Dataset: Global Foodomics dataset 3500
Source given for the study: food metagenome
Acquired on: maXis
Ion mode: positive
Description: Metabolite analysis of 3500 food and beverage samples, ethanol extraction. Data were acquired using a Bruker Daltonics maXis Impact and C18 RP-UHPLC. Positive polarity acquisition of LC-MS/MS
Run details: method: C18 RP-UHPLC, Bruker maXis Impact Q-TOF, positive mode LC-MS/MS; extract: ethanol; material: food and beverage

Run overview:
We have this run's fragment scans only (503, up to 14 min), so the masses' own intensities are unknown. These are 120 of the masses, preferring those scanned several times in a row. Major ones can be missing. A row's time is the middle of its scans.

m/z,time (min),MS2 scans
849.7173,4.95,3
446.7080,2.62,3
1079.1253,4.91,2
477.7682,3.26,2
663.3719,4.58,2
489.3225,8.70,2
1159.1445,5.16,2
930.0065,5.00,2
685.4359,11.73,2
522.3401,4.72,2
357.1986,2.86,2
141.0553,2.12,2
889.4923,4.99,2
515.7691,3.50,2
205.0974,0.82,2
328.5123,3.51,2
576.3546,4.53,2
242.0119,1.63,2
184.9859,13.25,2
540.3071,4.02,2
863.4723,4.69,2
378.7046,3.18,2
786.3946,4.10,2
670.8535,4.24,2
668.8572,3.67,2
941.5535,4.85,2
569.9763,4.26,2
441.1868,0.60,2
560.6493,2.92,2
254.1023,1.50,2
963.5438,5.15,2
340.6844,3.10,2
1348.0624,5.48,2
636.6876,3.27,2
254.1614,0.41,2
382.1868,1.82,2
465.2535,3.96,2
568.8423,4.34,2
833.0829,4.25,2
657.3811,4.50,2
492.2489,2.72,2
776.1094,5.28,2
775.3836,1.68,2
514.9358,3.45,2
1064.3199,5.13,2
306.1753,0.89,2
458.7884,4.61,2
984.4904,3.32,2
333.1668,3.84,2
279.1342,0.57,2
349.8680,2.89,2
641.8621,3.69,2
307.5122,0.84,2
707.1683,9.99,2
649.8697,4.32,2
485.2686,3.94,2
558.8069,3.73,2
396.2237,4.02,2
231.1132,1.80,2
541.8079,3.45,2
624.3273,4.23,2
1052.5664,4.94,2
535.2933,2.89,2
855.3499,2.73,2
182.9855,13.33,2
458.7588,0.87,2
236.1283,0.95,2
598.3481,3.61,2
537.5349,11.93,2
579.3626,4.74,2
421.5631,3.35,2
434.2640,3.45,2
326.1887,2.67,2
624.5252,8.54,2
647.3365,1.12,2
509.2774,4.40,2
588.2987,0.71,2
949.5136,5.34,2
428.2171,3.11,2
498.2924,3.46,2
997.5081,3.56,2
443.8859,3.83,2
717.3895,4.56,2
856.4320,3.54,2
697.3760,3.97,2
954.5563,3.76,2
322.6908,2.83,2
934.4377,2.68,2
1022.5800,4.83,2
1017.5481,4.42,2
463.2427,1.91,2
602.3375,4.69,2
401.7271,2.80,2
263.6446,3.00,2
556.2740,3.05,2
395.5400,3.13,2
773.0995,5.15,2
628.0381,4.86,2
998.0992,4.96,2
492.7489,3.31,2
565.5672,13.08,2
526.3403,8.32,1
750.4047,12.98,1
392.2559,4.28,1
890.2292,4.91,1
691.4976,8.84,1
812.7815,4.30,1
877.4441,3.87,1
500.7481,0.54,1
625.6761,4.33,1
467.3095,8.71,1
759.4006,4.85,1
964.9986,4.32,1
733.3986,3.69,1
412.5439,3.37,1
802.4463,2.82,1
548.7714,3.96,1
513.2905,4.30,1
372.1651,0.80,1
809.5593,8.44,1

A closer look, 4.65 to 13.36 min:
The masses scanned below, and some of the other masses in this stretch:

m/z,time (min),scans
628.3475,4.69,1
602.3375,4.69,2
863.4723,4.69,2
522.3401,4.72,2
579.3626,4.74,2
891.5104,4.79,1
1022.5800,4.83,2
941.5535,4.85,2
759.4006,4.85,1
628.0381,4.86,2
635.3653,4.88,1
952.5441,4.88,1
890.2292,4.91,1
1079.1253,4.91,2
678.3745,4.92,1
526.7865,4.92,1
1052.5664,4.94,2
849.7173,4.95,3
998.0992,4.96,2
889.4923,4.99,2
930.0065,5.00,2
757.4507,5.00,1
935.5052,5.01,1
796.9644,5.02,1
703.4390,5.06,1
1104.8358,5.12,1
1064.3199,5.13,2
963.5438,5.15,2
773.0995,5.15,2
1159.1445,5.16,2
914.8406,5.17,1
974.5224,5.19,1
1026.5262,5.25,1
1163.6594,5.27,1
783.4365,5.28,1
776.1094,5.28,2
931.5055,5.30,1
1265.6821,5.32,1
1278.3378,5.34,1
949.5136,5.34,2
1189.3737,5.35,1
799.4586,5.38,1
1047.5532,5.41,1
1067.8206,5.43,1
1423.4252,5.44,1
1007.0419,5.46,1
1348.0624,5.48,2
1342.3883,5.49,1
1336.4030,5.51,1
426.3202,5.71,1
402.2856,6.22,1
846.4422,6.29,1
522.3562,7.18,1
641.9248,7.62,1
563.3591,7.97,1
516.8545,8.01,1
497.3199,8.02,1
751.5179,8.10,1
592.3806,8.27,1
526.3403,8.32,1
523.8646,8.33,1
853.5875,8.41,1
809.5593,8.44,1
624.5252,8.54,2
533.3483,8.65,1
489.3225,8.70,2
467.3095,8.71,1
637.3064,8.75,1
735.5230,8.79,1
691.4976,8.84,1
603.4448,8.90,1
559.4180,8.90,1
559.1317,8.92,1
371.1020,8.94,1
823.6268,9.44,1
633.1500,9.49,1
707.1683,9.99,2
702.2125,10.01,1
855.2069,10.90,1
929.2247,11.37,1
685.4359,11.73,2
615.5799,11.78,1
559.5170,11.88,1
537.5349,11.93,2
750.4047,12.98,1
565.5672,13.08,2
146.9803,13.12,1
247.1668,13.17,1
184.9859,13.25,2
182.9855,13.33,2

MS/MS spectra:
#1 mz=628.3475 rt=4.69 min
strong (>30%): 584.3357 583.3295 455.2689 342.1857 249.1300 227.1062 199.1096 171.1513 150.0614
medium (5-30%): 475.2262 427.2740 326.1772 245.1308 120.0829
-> Precursor loses CH3NO to 583.3295.

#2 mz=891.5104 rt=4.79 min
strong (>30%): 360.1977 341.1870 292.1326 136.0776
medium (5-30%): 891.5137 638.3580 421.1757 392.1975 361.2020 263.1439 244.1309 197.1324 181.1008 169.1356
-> Unassigned.

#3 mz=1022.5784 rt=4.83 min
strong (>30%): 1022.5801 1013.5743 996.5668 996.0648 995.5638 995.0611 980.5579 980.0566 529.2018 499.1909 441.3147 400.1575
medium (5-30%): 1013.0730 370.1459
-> No confident match or formula.

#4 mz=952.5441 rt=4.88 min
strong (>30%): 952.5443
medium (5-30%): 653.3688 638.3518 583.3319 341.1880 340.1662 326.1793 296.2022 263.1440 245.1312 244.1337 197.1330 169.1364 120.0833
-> Unassigned.

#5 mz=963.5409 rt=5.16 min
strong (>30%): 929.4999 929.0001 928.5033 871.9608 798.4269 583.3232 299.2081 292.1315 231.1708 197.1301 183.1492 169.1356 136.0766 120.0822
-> Precursor loses H2O + NH3 to 928.5033. By mass alone: 136.0766 C8H10NO+.

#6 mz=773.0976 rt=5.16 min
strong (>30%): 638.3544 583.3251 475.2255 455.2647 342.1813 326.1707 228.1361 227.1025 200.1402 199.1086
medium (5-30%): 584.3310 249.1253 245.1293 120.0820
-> By mass alone: 120.0820 C8H10N+.

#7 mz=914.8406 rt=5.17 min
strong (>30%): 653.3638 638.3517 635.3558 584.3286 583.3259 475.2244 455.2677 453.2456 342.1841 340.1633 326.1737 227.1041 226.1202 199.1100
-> Unassigned.

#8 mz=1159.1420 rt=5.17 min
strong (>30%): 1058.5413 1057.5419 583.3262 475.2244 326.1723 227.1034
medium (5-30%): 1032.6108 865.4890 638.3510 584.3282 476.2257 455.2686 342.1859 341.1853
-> Unknown.

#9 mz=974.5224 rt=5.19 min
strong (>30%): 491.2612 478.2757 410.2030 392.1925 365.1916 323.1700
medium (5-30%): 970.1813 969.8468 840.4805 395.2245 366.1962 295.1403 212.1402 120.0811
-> By mass alone: 120.0811 C8H10N+.

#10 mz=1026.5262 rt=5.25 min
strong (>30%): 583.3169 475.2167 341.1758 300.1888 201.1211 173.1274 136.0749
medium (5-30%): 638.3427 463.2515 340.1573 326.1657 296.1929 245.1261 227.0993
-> Not annotated.

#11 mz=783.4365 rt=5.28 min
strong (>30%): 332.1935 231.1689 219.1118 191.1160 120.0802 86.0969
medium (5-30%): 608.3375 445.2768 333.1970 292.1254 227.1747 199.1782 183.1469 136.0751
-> By mass alone: 86.0969 C5H12N+.

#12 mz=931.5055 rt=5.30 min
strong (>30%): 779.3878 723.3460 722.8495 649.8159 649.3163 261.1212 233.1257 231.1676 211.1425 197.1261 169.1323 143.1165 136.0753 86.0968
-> By mass alone: 86.0968 C5H12N+.

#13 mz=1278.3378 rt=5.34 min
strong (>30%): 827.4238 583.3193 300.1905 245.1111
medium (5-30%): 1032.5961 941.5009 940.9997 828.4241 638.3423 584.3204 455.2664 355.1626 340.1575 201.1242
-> No confident match or formula.

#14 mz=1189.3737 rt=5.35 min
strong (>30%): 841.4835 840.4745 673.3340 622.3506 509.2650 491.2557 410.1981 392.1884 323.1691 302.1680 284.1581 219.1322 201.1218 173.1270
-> Unassigned.

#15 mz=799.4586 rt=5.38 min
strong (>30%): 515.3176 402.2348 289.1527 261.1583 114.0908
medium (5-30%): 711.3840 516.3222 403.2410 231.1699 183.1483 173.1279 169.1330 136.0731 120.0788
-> Tentative composition C41H63N6O10+. This ion alone may not settle the call.
Peaks: 289.1527 C11H21N4O5+; 711.3840 C39H55N2O10+

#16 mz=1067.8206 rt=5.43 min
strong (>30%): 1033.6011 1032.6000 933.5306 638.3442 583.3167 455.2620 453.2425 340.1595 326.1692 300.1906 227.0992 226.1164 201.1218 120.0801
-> Unassigned.

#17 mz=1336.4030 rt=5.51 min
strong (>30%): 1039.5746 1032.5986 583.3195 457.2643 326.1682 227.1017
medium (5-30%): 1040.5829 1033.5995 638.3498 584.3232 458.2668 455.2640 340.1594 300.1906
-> Unknown.

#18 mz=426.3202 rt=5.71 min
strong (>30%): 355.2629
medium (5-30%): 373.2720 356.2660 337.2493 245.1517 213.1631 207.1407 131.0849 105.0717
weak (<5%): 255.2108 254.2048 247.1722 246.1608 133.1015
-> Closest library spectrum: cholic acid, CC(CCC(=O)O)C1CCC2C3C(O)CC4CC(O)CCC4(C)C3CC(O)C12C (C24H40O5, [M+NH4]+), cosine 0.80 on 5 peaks; too weak to name it. Tentative formulas, best first: C24H44NO5+, score 0.08.

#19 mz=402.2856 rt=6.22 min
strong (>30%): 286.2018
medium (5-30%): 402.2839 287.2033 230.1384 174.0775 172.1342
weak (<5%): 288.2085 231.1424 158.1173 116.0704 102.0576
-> [M+H]+ of C21H39NO6; best candidate, uncertain: butyl 3-[bis(3-butoxy-3-oxopropyl)amino]propanoate, CCCCOC(=O)CCN(CCC(=O)OCCCC)CCC(=O)OCCCC.
Structure candidates for C21H39NO6 [M+H]+, most likely first: butyl 3-[bis(3-butoxy-3-oxopropyl)amino]propanoate, CCCCOC(=O)CCN(CCC(=O)OCCCC)CCC(=O)OCCCC, p=54%; CC(C)COC(=O)CCN(CCC(=O)OCC(C)C)CCC(=O)OCC(C)C, p=9%; something else, p=37%
Peaks: 158.1173 C8H16NO2+; 172.1342 C9H18NO2+; 174.0775 C7H12NO4+; 230.1384 C11H20NO4+; 286.2018 C15H28NO4+; 402.2839 precursor

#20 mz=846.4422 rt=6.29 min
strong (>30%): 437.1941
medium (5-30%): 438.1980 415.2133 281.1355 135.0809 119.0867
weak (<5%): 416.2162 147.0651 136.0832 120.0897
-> By mass alone: 135.0809 C9H11O+, 119.0867 C9H11+.

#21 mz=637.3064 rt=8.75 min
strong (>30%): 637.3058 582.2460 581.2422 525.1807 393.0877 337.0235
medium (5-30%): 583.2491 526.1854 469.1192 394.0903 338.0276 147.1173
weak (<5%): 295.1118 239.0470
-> Tentative composition C33H51O8P2+.
Structure candidates for C33H50O8P2 [M+H]+, most likely first: CC(C)(C)c1ccc(OP2(=O)OCC3(CO2)COP(=O)(Oc2ccc(C(C)(C)C)cc2C(C)(C)C)OC3)c(C(C)(C)C)c1, p=47%; something else, p=53%
Peaks: 147.1173 C11H15+; 239.0470 C11H12O4P+; 337.0235 C11H15O8P2+; 393.0877 C15H23O8P2+; 469.1192 C21H27O8P2+; 525.1807 C25H35O8P2+; 581.2422 C29H43O8P2+; 637.3058 precursor

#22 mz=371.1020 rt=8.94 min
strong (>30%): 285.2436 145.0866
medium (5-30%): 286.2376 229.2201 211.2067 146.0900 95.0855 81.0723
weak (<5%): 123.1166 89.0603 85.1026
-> Reads as siloxane background ion. This scan alone may not settle the call.

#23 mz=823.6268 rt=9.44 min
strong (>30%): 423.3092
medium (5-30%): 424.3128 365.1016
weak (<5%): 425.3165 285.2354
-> Tentative composition C46H88NaO10+.
Peaks: 423.3092 C23H44NaO5+

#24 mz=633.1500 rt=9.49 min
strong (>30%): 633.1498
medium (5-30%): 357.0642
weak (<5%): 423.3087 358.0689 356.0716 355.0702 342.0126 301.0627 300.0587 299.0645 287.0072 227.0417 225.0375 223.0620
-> Reads as siloxane background ion. This scan alone may not settle the call.

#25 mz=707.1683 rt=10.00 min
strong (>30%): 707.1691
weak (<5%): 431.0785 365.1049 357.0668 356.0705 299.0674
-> Reads as siloxane background ion. This scan alone may not settle the call.

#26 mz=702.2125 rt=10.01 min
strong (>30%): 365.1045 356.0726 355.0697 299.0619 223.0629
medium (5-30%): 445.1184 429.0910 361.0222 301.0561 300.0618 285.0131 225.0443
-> Reads as siloxane background ion.

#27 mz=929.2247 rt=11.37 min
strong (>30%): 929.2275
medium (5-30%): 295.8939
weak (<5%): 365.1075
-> Reads as siloxane background ion. This scan alone may not settle the call.

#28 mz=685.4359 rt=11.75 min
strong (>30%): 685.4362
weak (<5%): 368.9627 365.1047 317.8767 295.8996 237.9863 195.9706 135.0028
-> Tentative composition C42H63NaO4P+. This ion alone may not settle the call.

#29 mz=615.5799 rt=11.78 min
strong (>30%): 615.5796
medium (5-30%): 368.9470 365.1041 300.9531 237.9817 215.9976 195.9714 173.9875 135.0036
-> Reads as inorganic or metal-containing ion. This scan alone may not settle the call.

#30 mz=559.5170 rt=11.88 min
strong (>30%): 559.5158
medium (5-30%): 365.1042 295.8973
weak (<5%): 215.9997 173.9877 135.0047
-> Ion formula C34H68N2NaO2+; adduct and structure open. This ion alone may not settle the call.

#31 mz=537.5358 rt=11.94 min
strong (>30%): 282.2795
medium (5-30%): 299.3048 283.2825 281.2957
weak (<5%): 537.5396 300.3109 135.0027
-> Tentatively N-[2-(hexadecanoylamino)ethyl]hexadecanamide, CCCCCCCCCCCCCCCC(=O)NCCNC(=O)CCCCCCCCCCCCCCC or a related isomer (C34H68N2O2, [M+H]+). Class: Fatty Acyls.
Peaks: 281.2957 C18H37N2+; 282.2795 C18H36NO+; 537.5396 precursor

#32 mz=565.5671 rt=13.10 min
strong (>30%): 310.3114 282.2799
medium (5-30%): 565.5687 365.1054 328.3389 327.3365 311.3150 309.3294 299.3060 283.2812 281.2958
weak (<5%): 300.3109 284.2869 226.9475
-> Tentatively N-[2-(hexadecanoylamino)ethyl]octadecanamide, CCCCCCCCCCCCCCCCCC(=O)NCCNC(=O)CCCCCCCCCCCCCCC or a related isomer (C36H72N2O2, [M+H]+). Class: Fatty Acyls.
Peaks: 281.2958 C18H37N2+; 282.2799 C18H36NO+; 299.3060 C18H39N2O+; 310.3114 C20H40NO+; 327.3365 C20H43N2O+; 565.5687 precursor

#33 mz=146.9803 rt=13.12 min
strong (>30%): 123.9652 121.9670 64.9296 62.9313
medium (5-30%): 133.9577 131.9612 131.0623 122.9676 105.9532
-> Reads as inorganic or metal-containing ion.

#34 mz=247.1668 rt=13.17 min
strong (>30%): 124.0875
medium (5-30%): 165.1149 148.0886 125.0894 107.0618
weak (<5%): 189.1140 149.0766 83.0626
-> Tentative composition C12H19N6+.
Peaks: 124.0875 C6H10N3+; 165.1149 C8H13N4+

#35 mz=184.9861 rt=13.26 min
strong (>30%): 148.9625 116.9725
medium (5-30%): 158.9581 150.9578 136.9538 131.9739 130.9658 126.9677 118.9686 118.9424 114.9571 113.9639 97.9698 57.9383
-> Reads as inorganic or metal-containing ion.

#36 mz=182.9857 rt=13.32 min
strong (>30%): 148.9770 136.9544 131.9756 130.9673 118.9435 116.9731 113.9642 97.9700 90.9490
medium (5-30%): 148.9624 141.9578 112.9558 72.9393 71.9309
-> Reads as inorganic or metal-containing ion.

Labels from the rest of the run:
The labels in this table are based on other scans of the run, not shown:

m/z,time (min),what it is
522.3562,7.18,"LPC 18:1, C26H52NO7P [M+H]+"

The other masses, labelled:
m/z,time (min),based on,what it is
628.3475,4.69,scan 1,unassigned
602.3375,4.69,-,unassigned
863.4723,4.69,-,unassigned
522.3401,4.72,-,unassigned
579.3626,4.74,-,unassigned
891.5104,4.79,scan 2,unassigned
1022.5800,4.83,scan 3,unassigned
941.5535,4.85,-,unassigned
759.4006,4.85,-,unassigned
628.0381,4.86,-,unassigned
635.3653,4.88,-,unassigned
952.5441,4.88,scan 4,unassigned
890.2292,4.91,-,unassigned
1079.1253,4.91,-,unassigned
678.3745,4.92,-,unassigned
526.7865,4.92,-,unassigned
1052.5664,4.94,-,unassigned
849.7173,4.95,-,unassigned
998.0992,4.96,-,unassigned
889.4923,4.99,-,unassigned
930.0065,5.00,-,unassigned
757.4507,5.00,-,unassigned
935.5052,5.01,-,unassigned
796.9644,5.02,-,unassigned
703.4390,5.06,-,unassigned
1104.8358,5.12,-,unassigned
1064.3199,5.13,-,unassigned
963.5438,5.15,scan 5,unassigned
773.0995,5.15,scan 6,unassigned
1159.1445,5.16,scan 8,unassigned
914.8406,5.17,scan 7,unassigned
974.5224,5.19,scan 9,unassigned
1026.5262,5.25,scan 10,unassigned
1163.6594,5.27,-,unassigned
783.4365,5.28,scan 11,unassigned
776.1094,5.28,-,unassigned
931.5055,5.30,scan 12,unassigned
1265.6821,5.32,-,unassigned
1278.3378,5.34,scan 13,unassigned
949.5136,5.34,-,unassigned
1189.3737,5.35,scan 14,unassigned
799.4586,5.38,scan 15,tentatively C41H63N6O10+
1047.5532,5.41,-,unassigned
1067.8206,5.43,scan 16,unassigned
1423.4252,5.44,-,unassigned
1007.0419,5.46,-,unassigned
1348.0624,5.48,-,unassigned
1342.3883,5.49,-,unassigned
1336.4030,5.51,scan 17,unassigned
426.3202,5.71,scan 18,unassigned
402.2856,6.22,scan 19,"tentatively butyl 3-[bis(3-butoxy-3-oxopropyl)amino]propanoate, C21H39NO6 [M+H]+, usually a lab contaminant"
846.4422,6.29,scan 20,unassigned
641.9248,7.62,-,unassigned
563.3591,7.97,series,"likely a PEG-type polymer or detergent, one of a series with steps of C2H4O"
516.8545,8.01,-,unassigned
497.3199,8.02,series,"likely a PEG-type polymer or detergent, one of a series with steps of C2H4O"
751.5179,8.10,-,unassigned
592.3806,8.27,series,"likely a PEG-type polymer or detergent, one of a series with steps of C2H4O"
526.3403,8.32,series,"likely a PEG-type polymer or detergent, one of a series with steps of C2H4O"
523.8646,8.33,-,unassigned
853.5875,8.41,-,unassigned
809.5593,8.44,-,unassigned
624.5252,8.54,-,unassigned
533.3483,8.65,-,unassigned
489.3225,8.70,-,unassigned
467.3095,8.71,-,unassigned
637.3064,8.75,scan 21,tentatively C33H51O8P2+
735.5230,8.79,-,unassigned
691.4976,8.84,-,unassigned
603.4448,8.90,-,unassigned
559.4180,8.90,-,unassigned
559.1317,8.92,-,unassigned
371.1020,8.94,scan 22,probably a siloxane background ion
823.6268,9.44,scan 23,tentatively C46H88NaO10+
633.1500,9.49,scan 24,probably a siloxane background ion
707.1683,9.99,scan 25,probably a siloxane background ion
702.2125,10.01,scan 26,probably a siloxane background ion
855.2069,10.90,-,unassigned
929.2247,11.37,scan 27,probably a siloxane background ion
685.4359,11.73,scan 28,tentatively C42H63NaO4P+
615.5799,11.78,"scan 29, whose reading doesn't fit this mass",unassigned
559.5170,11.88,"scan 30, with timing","probably [M+Na]+ of the molecule that gives 537.5349 (tentatively N-[2-(hexadecanoylamino)ethyl]hexadecanamide or an isomer), usually a lab contaminant"
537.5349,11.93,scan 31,"tentatively N-[2-(hexadecanoylamino)ethyl]hexadecanamide or an isomer, C34H68N2O2 [M+H]+, usually a lab contaminant"
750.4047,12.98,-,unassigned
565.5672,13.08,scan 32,"tentatively N-[2-(hexadecanoylamino)ethyl]octadecanamide or an isomer, C36H72N2O2 [M+H]+, usually a lab contaminant"
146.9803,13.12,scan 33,probably an inorganic or metal-containing ion
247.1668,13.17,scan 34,tentatively C12H19N6+
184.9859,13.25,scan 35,probably an inorganic or metal-containing ion
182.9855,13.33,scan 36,probably an inorganic or metal-containing ion

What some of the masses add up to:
- At 11.93 min, 2 masses probably come from one molecule, tentatively N-[2-(hexadecanoylamino)ethyl]hexadecanamide or an isomer (C34H68N2O2), usually a lab contaminant: 537.5349 [M+H]+ and 559.5170 [M+Na]+.